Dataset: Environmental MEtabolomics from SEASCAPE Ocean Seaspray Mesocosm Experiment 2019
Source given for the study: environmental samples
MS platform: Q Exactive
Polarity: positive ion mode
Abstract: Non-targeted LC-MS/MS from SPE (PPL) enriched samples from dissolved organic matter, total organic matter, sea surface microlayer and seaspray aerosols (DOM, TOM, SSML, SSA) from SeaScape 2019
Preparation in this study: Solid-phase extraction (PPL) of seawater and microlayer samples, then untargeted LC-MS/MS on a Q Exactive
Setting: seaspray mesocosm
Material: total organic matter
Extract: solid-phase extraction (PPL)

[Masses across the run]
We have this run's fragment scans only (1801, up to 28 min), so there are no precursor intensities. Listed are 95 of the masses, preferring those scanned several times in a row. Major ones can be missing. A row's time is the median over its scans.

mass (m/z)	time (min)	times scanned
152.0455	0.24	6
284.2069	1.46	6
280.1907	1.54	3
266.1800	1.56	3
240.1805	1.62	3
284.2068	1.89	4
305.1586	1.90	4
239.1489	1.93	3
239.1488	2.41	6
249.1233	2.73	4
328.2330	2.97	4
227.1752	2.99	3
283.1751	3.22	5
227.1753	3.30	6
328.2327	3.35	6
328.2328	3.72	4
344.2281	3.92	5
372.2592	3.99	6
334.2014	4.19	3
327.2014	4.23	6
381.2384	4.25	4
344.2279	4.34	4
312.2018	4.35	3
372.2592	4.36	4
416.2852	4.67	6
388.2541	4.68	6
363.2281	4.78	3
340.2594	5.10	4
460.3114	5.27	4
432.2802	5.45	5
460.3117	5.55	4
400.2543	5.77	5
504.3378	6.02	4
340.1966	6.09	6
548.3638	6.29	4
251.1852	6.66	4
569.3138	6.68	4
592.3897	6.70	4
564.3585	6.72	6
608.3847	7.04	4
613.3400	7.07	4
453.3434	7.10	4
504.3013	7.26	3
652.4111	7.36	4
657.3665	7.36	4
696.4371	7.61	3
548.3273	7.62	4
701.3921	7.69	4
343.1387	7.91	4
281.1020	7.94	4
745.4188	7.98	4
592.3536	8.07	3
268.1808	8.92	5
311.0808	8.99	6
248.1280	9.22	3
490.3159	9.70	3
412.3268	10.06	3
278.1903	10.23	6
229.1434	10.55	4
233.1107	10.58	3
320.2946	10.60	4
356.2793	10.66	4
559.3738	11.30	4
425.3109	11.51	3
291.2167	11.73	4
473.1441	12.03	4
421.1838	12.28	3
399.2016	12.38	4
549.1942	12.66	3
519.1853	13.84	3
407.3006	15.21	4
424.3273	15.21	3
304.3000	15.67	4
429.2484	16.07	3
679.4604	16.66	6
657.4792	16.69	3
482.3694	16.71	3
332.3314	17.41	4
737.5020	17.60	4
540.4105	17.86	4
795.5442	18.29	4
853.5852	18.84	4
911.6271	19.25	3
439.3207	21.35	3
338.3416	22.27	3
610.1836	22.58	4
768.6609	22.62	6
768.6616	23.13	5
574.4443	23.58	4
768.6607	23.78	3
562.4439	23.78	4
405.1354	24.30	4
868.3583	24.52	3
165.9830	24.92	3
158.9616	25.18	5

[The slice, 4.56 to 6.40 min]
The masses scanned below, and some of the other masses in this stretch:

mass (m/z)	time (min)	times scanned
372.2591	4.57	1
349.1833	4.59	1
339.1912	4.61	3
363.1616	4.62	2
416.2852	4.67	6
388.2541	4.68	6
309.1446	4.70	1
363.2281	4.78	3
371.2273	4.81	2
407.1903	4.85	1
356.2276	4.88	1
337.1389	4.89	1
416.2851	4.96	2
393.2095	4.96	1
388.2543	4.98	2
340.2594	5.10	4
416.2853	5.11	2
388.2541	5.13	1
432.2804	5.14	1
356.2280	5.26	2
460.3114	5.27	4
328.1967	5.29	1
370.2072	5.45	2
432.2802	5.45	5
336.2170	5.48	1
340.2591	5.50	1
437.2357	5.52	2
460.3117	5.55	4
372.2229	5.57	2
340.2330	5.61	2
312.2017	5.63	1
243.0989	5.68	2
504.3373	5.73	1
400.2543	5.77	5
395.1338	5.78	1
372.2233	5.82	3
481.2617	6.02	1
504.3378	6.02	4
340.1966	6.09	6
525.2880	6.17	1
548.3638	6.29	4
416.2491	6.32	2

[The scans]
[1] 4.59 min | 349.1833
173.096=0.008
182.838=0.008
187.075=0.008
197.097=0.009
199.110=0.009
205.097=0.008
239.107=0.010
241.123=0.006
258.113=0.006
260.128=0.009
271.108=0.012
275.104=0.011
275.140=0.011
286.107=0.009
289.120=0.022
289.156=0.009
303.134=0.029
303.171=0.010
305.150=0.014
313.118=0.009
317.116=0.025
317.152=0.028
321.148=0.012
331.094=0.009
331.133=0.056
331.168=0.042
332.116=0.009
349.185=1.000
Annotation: The ion is C14H30NaO8+. Another ion of the same compound would help confirm this.

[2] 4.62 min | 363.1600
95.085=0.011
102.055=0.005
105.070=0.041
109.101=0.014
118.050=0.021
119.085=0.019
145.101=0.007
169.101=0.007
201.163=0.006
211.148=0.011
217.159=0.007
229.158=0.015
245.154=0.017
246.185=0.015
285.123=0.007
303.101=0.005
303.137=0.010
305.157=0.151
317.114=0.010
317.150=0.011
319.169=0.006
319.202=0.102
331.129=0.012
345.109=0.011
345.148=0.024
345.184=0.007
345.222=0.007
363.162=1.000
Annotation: Mass differences fit H2O to 345.148. By mass alone: 119.085 C9H11+, 118.050 C4H8NO3+, 109.101 C8H13+, 105.070 C8H9+, 95.085 C7H11+.

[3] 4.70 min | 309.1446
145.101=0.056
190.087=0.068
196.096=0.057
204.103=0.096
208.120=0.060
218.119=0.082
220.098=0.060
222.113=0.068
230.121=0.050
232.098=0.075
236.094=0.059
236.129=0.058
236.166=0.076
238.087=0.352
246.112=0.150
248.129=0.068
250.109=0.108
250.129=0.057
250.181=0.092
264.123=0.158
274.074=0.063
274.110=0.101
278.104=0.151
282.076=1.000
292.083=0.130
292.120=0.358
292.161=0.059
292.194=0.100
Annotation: Mass differences fit CH3NO to 264.123. Ion formula probably C15H21N2O5+. A better scan would help confirm this.

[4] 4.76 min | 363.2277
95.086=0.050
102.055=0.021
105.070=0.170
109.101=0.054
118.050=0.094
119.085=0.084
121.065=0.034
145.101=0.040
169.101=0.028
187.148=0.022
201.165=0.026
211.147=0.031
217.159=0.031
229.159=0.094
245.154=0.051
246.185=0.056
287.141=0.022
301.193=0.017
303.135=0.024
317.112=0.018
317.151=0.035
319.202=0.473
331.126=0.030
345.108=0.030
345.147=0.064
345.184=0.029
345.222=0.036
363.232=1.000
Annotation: Ranked ion formulas (unconfirmed): C20H31N2O4+ 0.55. If right, neutral C20H30N2O4, [M+H]+. Under C20H31N2O4+: peaks explained: 319.202 C18H27N2O3+, 118.050 C4H8NO3+, 105.070 C8H9+.

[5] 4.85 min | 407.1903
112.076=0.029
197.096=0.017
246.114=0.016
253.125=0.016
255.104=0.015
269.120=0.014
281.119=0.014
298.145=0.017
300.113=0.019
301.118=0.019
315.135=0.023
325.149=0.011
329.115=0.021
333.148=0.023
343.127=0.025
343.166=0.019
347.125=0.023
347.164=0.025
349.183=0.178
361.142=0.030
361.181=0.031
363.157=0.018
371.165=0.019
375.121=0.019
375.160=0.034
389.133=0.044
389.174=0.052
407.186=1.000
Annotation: By mass alone: 112.076 C6H10NO+.

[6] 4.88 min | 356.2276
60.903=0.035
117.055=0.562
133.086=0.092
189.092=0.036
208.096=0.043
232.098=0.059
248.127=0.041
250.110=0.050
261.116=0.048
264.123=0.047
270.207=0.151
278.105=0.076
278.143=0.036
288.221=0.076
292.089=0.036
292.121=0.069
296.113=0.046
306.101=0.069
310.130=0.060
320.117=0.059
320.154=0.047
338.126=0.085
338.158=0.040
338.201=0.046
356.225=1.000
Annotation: By mass alone: 133.086 C6H13O3+, 117.055 C5H9O3+. Often a marker: 133.086 (polyethylene glycol unit); isomers are possible.

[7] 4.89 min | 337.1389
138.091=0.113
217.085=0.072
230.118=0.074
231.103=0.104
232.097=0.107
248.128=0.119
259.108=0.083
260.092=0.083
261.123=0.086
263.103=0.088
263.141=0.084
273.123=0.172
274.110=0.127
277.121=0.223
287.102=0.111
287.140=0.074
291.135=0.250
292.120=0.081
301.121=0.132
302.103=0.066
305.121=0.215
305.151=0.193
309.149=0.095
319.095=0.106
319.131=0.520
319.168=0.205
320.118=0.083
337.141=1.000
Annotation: Mass differences fit H2O + NH3 to 302.103, CH2O2 to 291.135, CH2O2 + H2O to 273.123. Ion formula probably C16H21N2O6+. A better scan would help confirm this.

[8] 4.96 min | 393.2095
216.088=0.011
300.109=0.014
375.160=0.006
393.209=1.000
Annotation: Ion formula probably C16H34NaO9+. A better scan would help confirm this.

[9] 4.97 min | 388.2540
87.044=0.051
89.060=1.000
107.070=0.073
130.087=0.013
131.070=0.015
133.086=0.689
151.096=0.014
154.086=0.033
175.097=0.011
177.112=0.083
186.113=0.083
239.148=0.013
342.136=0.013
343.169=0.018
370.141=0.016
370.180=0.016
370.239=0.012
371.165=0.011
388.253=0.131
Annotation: Assigned product ions: 186.113 C9H16NO3+, 177.112 C8H17O4+, 133.086 C6H13O3+, 107.070 C4H11O3+, 89.060 C4H9O2+, 87.044 C4H7O2+. Best structure, with high confidence: Octaethylene glycol, OCCOCCOCCOCCOCCOCCOCCOCCO (C16H34O9, [M+NH4]+).
Structure candidates for C16H34O9 [M+NH4]+, most likely first:
Octaethylene glycol, OCCOCCOCCOCCOCCOCCOCCOCCO 0.91
not listed 0.09

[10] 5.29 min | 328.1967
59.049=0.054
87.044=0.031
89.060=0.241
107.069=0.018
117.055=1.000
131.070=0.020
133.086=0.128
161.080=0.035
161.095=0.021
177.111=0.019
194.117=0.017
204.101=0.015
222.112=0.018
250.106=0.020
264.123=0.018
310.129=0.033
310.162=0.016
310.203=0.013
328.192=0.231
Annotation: Assigned product ions: 133.086 C6H13O3+, 117.055 C5H9O3+, 89.060 C4H9O2+. [M+NH4]+ of C13H26O8, probably COC(=O)COCCOCCOCCOCCOCCO. Class: Carboxylic acids and derivatives.
Structure candidates for C13H26O8 [M+NH4]+, most likely first:
COC(=O)COCCOCCOCCOCCOCCO 0.71
not listed 0.29

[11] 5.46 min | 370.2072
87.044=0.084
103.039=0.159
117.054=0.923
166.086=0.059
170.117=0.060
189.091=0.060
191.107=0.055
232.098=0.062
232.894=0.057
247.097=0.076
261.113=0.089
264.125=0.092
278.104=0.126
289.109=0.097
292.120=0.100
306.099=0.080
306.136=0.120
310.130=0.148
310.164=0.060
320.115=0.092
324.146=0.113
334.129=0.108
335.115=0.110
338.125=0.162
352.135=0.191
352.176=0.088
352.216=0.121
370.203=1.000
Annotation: By mass alone: 117.054 C5H9O3+, 103.039 C4H7O3+, 87.044 C4H7O2+.

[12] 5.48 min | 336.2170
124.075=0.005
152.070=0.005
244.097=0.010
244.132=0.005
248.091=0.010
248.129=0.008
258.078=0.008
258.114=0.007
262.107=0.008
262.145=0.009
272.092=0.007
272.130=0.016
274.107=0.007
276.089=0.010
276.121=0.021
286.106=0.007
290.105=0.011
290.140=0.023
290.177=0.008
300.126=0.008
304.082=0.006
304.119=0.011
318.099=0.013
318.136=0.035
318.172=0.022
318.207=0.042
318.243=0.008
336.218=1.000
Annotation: Likely calcium adduct ion: CaC13H34N3O4+.

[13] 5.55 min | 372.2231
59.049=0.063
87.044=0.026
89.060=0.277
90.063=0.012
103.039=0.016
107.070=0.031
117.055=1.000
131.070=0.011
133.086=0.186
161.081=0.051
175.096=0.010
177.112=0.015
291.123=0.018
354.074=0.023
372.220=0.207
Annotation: Assigned product ions: 117.055 C5H9O3+, 89.060 C4H9O2+. [M+NH4]+ of C15H30O9, probably COC(=O)COCCOCCOCCOCCOCCOCCO.
Structure candidates for C15H30O9 [M+NH4]+, most likely first:
COC(=O)COCCOCCOCCOCCOCCOCCO 0.73
O=C(O)CCOCCOCCOCCOCCOCCOCCO 0.05
not listed 0.22

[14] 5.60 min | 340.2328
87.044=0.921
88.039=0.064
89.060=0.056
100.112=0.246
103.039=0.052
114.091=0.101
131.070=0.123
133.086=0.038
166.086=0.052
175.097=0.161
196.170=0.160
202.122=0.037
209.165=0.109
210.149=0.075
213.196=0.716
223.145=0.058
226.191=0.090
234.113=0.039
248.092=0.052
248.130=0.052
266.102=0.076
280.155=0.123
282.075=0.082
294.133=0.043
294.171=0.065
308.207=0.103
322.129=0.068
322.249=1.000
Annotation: Mass differences fit CH4O to 308.207. By mass alone: 131.070 C6H11O3+, 114.091 C6H12NO+, 100.112 C6H14N+, 88.039 C3H6NO2+, 87.044 C4H7O2+.

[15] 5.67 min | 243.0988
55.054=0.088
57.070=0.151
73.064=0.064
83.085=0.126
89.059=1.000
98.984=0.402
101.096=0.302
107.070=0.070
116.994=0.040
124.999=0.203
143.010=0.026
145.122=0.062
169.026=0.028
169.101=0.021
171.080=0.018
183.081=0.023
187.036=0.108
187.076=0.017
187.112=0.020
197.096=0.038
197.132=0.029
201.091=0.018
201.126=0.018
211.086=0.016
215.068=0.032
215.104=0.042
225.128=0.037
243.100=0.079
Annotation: Mass differences fit C4H8 to 187.036. Fragments: 124.999 C2H6O4P+, 101.096 C6H13O+, 98.984 H4O4P+, 89.059 C4H9O2+. Tentatively 2-(2-butoxyethoxy)ethyl dihydrogen phosphate, CCCCOCCOCCOP(=O)(O)O (C8H19O6P, [M+H]+).
Structure candidates for C8H19O6P [M+H]+, most likely first:
2-(2-butoxyethoxy)ethyl dihydrogen phosphate, CCCCOCCOCCOP(=O)(O)O 0.67
not listed 0.33

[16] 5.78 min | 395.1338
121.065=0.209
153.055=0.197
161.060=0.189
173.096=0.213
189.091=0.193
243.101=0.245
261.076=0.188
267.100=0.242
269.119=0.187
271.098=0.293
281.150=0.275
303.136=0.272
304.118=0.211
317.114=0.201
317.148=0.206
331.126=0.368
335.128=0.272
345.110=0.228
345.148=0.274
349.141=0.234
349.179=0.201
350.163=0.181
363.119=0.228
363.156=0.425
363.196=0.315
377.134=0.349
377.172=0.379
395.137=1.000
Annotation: Ion formula probably C19H23O9+. This spectrum alone may not be enough to confirm it.

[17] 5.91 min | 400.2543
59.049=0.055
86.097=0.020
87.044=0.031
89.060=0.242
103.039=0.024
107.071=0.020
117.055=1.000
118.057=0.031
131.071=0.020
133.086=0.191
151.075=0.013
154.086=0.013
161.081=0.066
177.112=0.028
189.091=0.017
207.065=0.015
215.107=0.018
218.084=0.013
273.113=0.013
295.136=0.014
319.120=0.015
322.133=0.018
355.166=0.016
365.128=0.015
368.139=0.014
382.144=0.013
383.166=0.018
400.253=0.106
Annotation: Fragment formulas: 161.081 C7H13O4+, 133.086 C6H13O3+, 117.055 C5H9O3+, 89.060 C4H9O2+, 59.049 C3H7O+. C17H38NO9+; most likely C17H34O9 as [M+NH4]+. No structure assigned.
Structure candidates for C17H34O9 [M+NH4]+, most likely first:
CCOCCOCCOCCOCCOCCOCCOCC(=O)OC 0.50
CCOC(=O)CCOCCOCCOCCOCCOCCOCCO 0.14
not listed 0.36

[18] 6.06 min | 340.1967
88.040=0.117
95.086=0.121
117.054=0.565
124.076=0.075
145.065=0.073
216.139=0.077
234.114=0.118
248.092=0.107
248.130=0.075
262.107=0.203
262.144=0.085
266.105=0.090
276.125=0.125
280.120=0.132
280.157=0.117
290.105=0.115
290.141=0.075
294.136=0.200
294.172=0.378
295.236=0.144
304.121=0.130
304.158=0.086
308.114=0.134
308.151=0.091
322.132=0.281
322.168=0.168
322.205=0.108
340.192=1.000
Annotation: By mass alone: 124.076 C7H10NO+, 117.054 C5H9O3+, 95.086 C7H11+, 88.040 C3H6NO2+.

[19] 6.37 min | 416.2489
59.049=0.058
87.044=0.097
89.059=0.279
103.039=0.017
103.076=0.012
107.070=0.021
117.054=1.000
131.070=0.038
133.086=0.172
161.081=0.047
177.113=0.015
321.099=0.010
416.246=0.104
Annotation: Peaks explained: 117.054 C5H9O3+, 89.059 C4H9O2+. [M+NH4]+ of C17H34O10, probably COC(=O)COCCOCCOCCOCCOCCOCCOCCO.
Structure candidates for C17H34O10 [M+NH4]+, most likely first:
COC(=O)COCCOCCOCCOCCOCCOCCOCCO 0.70
O=C(O)CCOCCOCCOCCOCCOCCOCCOCCO 0.04
not listed 0.26

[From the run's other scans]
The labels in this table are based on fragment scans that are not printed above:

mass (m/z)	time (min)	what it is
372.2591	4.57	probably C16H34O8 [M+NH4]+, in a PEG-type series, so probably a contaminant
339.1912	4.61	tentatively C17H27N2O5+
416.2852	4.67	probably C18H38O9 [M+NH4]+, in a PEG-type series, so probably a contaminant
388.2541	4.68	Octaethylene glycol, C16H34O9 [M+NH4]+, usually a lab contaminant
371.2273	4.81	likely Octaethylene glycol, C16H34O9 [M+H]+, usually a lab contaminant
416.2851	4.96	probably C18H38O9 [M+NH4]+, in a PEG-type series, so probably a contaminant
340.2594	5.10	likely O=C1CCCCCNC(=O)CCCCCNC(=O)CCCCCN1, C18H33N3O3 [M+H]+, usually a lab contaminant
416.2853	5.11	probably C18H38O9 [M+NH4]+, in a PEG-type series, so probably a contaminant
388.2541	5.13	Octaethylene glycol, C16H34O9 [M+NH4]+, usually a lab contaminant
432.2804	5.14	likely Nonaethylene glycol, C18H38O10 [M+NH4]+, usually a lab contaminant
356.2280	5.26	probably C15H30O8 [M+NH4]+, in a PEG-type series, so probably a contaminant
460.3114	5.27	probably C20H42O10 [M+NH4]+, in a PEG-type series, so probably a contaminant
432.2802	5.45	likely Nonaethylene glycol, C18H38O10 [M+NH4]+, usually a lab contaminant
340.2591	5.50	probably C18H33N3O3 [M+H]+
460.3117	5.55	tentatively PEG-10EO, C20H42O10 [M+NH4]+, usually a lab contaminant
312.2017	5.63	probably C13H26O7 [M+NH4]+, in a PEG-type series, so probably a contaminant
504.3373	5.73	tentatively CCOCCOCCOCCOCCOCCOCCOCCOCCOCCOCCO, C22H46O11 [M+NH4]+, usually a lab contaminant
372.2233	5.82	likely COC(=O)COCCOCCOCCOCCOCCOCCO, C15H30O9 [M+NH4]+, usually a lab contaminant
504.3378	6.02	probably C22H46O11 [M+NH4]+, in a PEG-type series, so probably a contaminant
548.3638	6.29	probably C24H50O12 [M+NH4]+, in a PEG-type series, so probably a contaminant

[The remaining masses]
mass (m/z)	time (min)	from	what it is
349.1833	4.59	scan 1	probably C14H30NaO8+, in a PEG-type series, so probably a contaminant
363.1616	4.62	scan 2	unknown
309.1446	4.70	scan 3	tentatively C15H21N2O5+
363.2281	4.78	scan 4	unknown
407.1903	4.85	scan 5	unknown
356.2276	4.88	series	probably an ethoxylated polymer, one of a series with steps of C2H4O
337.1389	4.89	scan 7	tentatively C16H21N2O6+
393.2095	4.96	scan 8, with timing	probably [M+Na]+ of the molecule that gives 388.2543 (Octaethylene glycol), usually a lab contaminant
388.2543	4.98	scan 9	Octaethylene glycol, C16H34O9 [M+NH4]+, usually a lab contaminant
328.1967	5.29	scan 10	likely COC(=O)COCCOCCOCCOCCOCCO, C13H26O8 [M+NH4]+, usually a lab contaminant
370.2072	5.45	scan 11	unknown
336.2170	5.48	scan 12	probably a calcium adduct ion
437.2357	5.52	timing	probably [M+Na]+ of the molecule that gives 432.2802 (likely Nonaethylene glycol), usually a lab contaminant
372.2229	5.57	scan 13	likely COC(=O)COCCOCCOCCOCCOCCOCCO, C15H30O9 [M+NH4]+, usually a lab contaminant
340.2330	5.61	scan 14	unknown
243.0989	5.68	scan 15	tentatively 2-(2-butoxyethoxy)ethyl dihydrogen phosphate, C8H19O6P [M+H]+, usually a lab contaminant
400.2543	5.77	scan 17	probably C17H34O9 [M+NH4]+, in a PEG-type series, so probably a contaminant
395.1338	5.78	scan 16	tentatively C19H23O9+
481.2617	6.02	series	probably an ethoxylated polymer, one of a series with steps of C2H4O
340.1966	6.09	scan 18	unknown
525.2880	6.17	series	probably an ethoxylated polymer, one of a series with steps of C2H4O
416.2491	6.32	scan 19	likely COC(=O)COCCOCCOCCOCCOCCOCCOCCO, C17H34O10 [M+NH4]+, usually a lab contaminant

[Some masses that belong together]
- At 4.98 min, 2 masses probably come from one molecule, Octaethylene glycol (C16H34O9), usually a lab contaminant: 388.2543 [M+NH4]+ and 393.2095 [M+Na]+.
- At 5.45 min, 2 masses probably come from one molecule, likely Nonaethylene glycol (C18H38O10), usually a lab contaminant: 432.2802 [M+NH4]+ and 437.2357 [M+Na]+.